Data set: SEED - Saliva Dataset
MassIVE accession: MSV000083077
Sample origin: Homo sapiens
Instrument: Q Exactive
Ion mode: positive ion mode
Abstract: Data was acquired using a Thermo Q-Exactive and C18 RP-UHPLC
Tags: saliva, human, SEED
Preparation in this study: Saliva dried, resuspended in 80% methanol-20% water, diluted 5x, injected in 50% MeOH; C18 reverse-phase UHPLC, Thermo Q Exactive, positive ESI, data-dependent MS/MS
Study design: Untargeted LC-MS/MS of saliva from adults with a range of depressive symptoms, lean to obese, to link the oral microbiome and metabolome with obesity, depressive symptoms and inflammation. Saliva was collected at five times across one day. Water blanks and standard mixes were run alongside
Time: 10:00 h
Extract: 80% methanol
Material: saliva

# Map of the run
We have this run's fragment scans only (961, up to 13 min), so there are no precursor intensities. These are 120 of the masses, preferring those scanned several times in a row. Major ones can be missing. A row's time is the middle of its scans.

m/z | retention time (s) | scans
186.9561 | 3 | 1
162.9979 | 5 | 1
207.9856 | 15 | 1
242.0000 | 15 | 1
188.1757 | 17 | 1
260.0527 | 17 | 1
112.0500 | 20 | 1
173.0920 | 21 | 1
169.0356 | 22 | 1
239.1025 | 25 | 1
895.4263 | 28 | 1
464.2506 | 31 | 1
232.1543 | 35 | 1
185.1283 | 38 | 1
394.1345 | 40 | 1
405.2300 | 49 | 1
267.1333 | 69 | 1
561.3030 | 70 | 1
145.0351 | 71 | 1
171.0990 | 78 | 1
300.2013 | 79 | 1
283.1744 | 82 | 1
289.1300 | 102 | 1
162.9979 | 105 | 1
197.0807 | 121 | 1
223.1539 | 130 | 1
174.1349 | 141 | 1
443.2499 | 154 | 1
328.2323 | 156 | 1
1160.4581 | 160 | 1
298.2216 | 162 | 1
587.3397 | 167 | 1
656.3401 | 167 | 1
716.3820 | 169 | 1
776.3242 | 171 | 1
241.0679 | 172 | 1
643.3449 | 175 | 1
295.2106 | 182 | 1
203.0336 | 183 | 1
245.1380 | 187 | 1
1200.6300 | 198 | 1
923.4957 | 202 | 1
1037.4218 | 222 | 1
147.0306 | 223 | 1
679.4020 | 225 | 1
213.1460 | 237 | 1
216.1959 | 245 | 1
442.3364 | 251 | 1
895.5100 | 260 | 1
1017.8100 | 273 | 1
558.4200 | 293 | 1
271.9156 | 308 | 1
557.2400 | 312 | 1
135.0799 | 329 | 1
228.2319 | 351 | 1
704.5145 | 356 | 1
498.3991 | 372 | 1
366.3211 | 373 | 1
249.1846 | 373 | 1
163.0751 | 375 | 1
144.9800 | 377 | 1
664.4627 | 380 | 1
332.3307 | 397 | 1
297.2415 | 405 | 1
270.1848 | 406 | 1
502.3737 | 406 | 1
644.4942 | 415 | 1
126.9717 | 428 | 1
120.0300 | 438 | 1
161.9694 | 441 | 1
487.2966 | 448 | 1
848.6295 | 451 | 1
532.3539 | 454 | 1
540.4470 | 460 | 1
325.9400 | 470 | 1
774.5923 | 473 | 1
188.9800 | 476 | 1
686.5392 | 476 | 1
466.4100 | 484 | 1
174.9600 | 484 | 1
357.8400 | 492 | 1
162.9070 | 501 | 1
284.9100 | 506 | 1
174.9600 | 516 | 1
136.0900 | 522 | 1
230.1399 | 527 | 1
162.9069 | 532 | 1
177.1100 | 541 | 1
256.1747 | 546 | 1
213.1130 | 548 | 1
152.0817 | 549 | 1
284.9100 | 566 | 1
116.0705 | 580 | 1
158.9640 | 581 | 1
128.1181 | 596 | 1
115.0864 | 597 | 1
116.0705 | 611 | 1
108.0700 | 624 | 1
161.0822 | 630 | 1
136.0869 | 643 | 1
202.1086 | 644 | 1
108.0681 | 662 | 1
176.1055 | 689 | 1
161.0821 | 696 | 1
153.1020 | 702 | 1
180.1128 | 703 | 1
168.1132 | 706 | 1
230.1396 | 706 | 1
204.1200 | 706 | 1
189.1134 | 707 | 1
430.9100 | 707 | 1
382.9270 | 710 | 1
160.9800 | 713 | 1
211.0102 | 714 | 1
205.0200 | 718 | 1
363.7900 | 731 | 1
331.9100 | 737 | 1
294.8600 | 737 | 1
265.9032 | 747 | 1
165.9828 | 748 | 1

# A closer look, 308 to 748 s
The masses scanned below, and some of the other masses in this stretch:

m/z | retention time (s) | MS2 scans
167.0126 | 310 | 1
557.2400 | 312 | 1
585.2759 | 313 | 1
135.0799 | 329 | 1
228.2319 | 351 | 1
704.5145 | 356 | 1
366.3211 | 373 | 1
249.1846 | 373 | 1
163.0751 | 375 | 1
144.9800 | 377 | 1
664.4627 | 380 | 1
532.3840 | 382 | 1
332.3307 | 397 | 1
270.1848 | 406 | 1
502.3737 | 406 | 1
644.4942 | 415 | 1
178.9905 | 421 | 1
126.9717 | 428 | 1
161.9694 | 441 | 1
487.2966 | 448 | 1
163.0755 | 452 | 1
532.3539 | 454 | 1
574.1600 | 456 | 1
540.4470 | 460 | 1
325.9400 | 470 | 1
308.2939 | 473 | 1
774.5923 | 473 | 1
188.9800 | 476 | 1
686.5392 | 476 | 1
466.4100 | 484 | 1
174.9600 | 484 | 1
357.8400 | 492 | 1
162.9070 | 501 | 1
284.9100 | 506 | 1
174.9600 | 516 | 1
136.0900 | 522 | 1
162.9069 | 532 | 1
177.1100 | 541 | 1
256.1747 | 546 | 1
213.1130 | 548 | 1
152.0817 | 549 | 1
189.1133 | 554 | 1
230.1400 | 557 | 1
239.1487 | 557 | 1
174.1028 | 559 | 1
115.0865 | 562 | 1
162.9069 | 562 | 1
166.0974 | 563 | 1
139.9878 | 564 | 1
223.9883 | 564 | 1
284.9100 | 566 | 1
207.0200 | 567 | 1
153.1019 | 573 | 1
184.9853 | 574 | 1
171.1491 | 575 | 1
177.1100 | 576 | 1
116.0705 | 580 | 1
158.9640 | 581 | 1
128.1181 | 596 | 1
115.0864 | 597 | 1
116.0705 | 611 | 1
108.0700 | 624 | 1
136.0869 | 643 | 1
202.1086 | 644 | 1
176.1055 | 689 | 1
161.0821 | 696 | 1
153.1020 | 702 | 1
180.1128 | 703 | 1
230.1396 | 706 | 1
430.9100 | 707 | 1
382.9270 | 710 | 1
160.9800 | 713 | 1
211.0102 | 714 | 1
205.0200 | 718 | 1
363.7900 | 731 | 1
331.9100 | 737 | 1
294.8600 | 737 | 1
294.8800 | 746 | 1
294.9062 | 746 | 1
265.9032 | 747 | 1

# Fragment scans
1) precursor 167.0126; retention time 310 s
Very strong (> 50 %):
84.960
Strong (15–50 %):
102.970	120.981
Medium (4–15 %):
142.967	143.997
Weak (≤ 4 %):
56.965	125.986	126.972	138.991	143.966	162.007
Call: Likely inorganic or metal-containing ion. Confidence 0.80.

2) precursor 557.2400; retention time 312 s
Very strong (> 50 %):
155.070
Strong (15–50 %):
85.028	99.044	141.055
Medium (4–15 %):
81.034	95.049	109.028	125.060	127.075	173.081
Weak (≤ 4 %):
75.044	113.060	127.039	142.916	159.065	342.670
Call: Likely formula C23H40O15 ([M+H]+, ion C23H41O15+). Confidence 0.71.
Peaks: 173.081: C8H13O4+; 155.070: C8H11O3+; 141.055: C7H9O3+; 127.075: C7H11O2+; 125.060: C7H9O2+; 109.028: C6H5O2+; 99.044: C5H7O2+; 95.049: C6H7O+; 85.028: C4H5O2+; 81.034: C5H5O+

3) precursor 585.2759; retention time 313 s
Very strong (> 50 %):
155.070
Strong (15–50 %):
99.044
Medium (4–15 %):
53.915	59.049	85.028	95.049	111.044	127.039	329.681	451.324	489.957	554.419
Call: Best ion formula, uncertain: C25H45O15+. A better scan would help confirm this. Confidence 0.73.
Peaks: 155.070: C8H11O3+; 127.039: C6H7O3+; 111.044: C6H7O2+; 99.044: C5H7O2+; 95.049: C6H7O+; 85.028: C4H5O2+; 59.049: C3H7O+

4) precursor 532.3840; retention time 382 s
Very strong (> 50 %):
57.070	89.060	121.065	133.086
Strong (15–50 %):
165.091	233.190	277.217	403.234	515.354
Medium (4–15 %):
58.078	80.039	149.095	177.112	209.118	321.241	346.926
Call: [M+NH4]+ of C28H50O8, probably CC(C)(C)CC(C)(C)c1ccc(OCCOCCOCCOCCOCCOCCOCCO)cc1. Confidence 0.77. Class: Benzene and substituted derivatives.
Candidates for C28H50O8 [M+NH4]+, with the chance of each: CC(C)(C)CC(C)(C)c1ccc(OCCOCCOCCOCCOCCOCCOCCO)cc1, p=0.77; none of these, p=0.23
Peaks: 403.234: C20H35O8+ (piece *c1ccc(OCCOCCOCCOCCOCCOCCOCCO)cc1); 277.217: C18H29O2+ (piece *CCOCCOc1ccc(C(C)(C)CC(C)(C)C)cc1); 233.190: C16H25O+ (piece *CCOc1ccc(C(C)(C)CC(C)(C)C)cc1); 209.118: C12H17O3+; 165.091: C10H13O2+; 149.095: C10H13O+; 121.065: C8H9O+; 57.070: C4H9+ (piece *C(C)(C)C)

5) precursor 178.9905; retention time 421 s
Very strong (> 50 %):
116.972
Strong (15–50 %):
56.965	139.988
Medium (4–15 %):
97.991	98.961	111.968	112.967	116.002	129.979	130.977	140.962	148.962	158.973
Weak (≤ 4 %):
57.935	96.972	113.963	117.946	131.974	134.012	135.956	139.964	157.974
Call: Likely inorganic or metal-containing ion. Confidence 0.80.

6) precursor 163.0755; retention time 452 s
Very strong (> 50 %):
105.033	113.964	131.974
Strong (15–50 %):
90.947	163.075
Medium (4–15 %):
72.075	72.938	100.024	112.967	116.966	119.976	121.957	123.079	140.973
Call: Composition C10H11O2+; not identified further.

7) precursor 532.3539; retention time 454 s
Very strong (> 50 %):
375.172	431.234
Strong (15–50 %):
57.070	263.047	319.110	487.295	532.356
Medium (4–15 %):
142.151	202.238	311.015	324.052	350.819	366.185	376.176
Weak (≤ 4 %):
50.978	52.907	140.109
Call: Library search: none. Candidate ion formulas, none certain: C31H51NO4P+, score 0.71. The first would be C31H50NO4P as [M+H]+. Assuming C31H51NO4P+: assigned product ions: 487.295 C29H44O4P+, 431.234 C25H36O4P+, 375.172 C21H28O4P+, 319.110 C17H20O4P+, 263.047 C13H12O4P+, 57.070 C4H9+. Precursor loses C2H7N to 487.295.

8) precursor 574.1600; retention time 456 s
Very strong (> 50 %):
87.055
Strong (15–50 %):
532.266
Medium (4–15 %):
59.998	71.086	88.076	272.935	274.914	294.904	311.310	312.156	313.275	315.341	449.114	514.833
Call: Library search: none. No confident formula. Low-mass fragments fit 88.076 C4H10NO+, 87.055 C3H7N2O+, 71.086 C5H11+.

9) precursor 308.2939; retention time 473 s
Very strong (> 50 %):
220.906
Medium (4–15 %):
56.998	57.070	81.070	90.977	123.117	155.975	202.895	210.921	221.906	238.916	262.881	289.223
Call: Best ion formula, uncertain: C20H38NO+. Possibly formed in the source. Much of the strong signal is not assigned to this ion.

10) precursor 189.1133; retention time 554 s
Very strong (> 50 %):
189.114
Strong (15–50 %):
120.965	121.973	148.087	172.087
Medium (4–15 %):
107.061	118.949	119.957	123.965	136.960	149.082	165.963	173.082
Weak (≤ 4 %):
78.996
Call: Likely inorganic or metal-containing ion. Confidence 0.80.

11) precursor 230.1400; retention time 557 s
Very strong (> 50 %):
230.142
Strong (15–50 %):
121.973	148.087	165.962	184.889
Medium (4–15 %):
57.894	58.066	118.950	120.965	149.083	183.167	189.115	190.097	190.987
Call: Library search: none. No confident formula. Low-mass fragments fit 148.087 C8H10N3+, 58.066 C3H8N+.

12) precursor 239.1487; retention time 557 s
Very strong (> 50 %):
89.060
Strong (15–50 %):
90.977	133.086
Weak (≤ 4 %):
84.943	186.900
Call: Tentatively pentaethylene glycol, OCCOCCOCCOCCOCCO (C10H22O6, [M+H]+). Confidence 0.67.
Candidates for C10H22O6 [M+H]+, with the chance of each: pentaethylene glycol, OCCOCCOCCOCCOCCO, p=0.67; none of these, p=0.33
Peaks: 133.086: C6H13O3+; 89.060: C4H9O2+

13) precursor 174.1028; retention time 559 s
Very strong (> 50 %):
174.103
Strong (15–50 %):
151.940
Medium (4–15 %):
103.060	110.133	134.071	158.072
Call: Best ion formula, uncertain: C10H12N3+. A better scan would help confirm this.

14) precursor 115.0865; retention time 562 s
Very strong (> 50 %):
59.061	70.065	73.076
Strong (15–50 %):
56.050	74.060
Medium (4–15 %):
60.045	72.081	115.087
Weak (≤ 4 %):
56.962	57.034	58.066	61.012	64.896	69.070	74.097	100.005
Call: Likely formula C5H10N2O ([M+H]+, ion C5H11N2O+). Confidence 0.74.
Candidates for C5H10N2O [M+H]+, with the chance of each: N-ethanimidoyl-N-methylacetamide, CC(=N)N(C)C(C)=O, p=0.10; none of these, p=0.90
Peaks: 115.087: C5H11N2O+ (precursor); 74.060: C3H8NO+; 73.076: C3H9N2+; 72.081: C4H10N+; 70.065: C4H8N+; 60.045: C2H6NO+; 59.061: C2H7N2+; 56.050: C3H6N+

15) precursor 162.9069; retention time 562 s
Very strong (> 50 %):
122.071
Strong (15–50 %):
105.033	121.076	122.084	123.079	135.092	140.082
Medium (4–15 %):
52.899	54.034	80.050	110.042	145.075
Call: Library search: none. No confident formula.

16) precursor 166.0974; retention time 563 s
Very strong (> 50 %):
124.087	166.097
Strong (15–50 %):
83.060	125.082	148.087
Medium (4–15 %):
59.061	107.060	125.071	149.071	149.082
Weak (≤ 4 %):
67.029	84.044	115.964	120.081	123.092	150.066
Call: Likely formula C8H11N3O ([M+H]+, ion C8H12N3O+). Confidence 0.89.
Candidates for C8H11N3O [M+H]+, with the chance of each: N-(2,5-dimethylpyrimidin-4-yl)acetamide, CC(=O)Nc1nc(C)ncc1C (in silico), p=0.09; CC(=O)Nc1cnc(C)nc1C (in silico), p=0.04; CC(=O)Nc1nc(C)cnc1C (in silico), p=0.04; none of these, p=0.83
Peaks: 166.097: C8H12N3O+ (precursor); 149.071: C8H9N2O+; 148.087: C8H10N3+; 125.071: C6H9N2O+; 124.087: C6H10N3+; 107.060: C6H7N2+; 83.060: C4H7N2+; 59.061: C2H7N2+

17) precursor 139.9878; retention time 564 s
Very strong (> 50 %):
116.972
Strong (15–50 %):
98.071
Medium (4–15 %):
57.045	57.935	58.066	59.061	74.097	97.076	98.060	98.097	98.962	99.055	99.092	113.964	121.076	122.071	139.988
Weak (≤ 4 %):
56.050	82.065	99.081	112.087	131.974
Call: Probably not a sample metabolite as such: nickel adduct ion, NiC4H6N2+. Confidence 0.60.

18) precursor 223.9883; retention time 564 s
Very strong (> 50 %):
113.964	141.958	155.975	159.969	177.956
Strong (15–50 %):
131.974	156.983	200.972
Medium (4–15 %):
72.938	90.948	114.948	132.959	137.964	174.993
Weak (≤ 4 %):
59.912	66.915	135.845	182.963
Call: Likely inorganic or metal-containing ion. Confidence 0.80.

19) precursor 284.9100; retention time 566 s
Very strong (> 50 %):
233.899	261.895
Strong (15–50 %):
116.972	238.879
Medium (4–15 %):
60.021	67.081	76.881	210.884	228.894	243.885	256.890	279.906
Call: Likely inorganic or metal-containing ion. Confidence 0.80.

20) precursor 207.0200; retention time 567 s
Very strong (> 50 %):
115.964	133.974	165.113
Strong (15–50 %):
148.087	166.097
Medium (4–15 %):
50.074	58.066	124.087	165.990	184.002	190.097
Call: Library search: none. No confident formula.

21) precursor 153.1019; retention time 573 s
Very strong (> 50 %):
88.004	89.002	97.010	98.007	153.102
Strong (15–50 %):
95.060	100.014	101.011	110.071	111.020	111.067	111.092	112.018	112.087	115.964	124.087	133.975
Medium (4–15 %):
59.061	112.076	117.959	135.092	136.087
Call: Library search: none. No confident formula. Precursor loses C2H2O to 111.092. Low-mass fragments fit 135.092 C8H11N2+, 112.087 C5H10N3+, 112.076 C6H10NO+, 111.092 C6H11N2+, 110.071 C5H8N3+, 95.060 C5H7N2+, 59.061 C2H7N2+. Commonly read as 110.071 (histidine immonium), though other structures fit.

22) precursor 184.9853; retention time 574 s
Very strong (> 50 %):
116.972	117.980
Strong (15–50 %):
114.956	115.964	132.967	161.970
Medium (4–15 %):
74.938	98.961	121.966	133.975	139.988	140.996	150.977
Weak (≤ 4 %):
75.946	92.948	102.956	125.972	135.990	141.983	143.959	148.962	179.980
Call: Likely inorganic or metal-containing ion. Confidence 0.80.

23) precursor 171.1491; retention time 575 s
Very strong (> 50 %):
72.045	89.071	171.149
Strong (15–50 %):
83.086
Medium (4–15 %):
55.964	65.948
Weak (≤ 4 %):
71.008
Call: Likely formula C9H18N2O ([M+H]+, ion C9H19N2O+). Confidence 0.89.
Candidates for C9H18N2O [M+H]+, with the chance of each: 3-Cyclohexyl-1,1-dimethylurea, CN(C)C(=O)NC1CCCCC1, p=0.22; none of these, p=0.78
Peaks: 171.149: C9H19N2O+ (precursor); 89.071: C3H9N2O+; 83.086: C6H11+; 72.045: C3H6NO+

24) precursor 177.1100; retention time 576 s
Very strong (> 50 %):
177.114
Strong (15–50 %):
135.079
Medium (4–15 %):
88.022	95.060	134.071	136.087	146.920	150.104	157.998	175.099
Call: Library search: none. No confident formula. Low-mass fragments fit 95.060 C5H7N2+.

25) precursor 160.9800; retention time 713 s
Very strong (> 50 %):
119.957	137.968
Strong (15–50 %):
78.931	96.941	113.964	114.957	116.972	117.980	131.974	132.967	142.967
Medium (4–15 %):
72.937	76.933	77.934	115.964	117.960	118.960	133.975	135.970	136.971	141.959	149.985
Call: Likely inorganic or metal-containing ion. Confidence 0.80.

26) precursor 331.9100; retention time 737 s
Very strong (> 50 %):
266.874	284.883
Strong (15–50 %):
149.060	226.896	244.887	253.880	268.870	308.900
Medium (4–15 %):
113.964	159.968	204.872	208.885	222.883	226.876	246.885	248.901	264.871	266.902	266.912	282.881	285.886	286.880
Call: Likely inorganic or metal-containing ion. Confidence 0.80.

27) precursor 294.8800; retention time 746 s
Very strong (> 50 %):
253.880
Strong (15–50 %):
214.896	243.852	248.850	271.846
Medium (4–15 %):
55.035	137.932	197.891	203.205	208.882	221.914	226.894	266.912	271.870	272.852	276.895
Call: Likely inorganic or metal-containing ion. Confidence 0.80.

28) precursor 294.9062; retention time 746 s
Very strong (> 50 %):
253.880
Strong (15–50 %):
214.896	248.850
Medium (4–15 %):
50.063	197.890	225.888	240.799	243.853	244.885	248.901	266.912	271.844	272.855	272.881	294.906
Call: Likely inorganic or metal-containing ion. Confidence 0.80.

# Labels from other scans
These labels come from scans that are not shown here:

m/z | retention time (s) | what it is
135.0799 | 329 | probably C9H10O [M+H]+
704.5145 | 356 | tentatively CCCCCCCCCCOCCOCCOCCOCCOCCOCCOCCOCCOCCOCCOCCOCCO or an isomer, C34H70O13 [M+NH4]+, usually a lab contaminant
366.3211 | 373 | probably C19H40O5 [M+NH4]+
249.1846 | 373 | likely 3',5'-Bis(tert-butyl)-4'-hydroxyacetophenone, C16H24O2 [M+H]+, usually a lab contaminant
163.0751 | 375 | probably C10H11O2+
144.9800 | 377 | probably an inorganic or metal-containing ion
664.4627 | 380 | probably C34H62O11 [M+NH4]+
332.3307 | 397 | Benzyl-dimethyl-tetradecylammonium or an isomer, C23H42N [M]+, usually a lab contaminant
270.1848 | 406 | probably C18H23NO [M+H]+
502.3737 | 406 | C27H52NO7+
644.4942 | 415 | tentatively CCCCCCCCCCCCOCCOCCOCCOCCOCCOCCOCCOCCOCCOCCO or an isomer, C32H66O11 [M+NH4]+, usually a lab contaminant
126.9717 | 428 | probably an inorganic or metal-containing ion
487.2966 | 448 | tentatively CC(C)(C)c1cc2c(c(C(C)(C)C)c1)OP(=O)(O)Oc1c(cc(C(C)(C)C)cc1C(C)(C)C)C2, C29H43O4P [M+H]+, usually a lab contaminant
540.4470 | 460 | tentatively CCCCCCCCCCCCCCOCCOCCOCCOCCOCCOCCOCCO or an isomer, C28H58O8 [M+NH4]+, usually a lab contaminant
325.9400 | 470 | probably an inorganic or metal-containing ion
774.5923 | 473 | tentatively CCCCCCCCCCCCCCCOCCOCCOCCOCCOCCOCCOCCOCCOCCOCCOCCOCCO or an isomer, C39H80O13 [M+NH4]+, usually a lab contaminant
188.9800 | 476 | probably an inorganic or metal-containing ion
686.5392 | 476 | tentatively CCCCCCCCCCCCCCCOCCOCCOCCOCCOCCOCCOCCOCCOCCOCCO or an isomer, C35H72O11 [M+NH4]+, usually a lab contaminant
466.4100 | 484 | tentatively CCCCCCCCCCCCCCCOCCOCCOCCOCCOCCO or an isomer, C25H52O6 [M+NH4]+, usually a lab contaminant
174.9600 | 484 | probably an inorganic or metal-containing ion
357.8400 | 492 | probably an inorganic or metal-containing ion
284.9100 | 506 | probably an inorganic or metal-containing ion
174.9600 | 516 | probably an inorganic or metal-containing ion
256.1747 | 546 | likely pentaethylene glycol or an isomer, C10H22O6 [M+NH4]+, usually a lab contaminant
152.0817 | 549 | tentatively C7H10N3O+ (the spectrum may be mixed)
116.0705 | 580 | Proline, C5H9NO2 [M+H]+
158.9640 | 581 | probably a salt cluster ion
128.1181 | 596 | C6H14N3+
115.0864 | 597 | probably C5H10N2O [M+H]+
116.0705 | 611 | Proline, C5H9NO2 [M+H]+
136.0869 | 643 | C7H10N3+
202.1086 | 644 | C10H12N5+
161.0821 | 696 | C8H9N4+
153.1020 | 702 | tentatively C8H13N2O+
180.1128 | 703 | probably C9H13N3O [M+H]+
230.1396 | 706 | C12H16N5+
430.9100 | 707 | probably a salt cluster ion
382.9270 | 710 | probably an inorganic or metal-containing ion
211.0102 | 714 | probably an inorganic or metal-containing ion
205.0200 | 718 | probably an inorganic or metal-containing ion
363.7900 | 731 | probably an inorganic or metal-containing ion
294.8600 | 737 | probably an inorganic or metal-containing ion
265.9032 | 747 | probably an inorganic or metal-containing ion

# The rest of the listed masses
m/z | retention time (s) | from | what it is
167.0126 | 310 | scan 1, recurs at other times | probably an inorganic or metal-containing ion (perhaps background, or a peak's tail)
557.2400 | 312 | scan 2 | probably C23H40O15 [M+H]+
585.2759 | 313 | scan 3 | tentatively C25H45O15+
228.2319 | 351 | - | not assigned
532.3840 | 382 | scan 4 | likely CC(C)(C)CC(C)(C)c1ccc(OCCOCCOCCOCCOCCOCCOCCO)cc1, C28H50O8 [M+NH4]+, usually a lab contaminant
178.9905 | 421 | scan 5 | probably an inorganic or metal-containing ion
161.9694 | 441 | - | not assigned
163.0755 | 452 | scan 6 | probably C10H11O2+
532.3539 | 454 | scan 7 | not assigned
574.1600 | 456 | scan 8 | not assigned
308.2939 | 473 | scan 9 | tentatively C20H38NO+ (the spectrum may be mixed)
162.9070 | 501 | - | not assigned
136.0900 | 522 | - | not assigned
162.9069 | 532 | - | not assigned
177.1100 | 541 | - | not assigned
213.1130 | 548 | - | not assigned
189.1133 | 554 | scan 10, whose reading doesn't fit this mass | not assigned
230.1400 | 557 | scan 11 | not assigned
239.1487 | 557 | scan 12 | tentatively pentaethylene glycol, C10H22O6 [M+H]+, usually a lab contaminant
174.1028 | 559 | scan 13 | tentatively C10H12N3+
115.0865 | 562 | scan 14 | probably C5H10N2O [M+H]+
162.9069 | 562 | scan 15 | not assigned
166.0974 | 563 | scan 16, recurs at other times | probably C8H11N3O [M+H]+ (perhaps background, or a peak's tail)
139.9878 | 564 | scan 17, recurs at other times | probably a nickel adduct ion (perhaps background, or a peak's tail)
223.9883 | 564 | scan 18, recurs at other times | probably an inorganic or metal-containing ion (perhaps background, or a peak's tail)
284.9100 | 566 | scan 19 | probably an inorganic or metal-containing ion
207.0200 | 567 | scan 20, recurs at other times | not assigned (perhaps background, or a peak's tail)
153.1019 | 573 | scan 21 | not assigned
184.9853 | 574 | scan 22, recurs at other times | probably an inorganic or metal-containing ion (perhaps background, or a peak's tail)
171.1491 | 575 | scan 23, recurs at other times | probably C9H18N2O [M+H]+ (perhaps background, or a peak's tail)
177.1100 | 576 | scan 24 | not assigned
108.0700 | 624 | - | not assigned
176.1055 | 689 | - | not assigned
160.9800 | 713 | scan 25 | probably an inorganic or metal-containing ion
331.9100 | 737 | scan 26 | probably an inorganic or metal-containing ion
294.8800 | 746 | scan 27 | probably an inorganic or metal-containing ion
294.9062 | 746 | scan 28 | probably an inorganic or metal-containing ion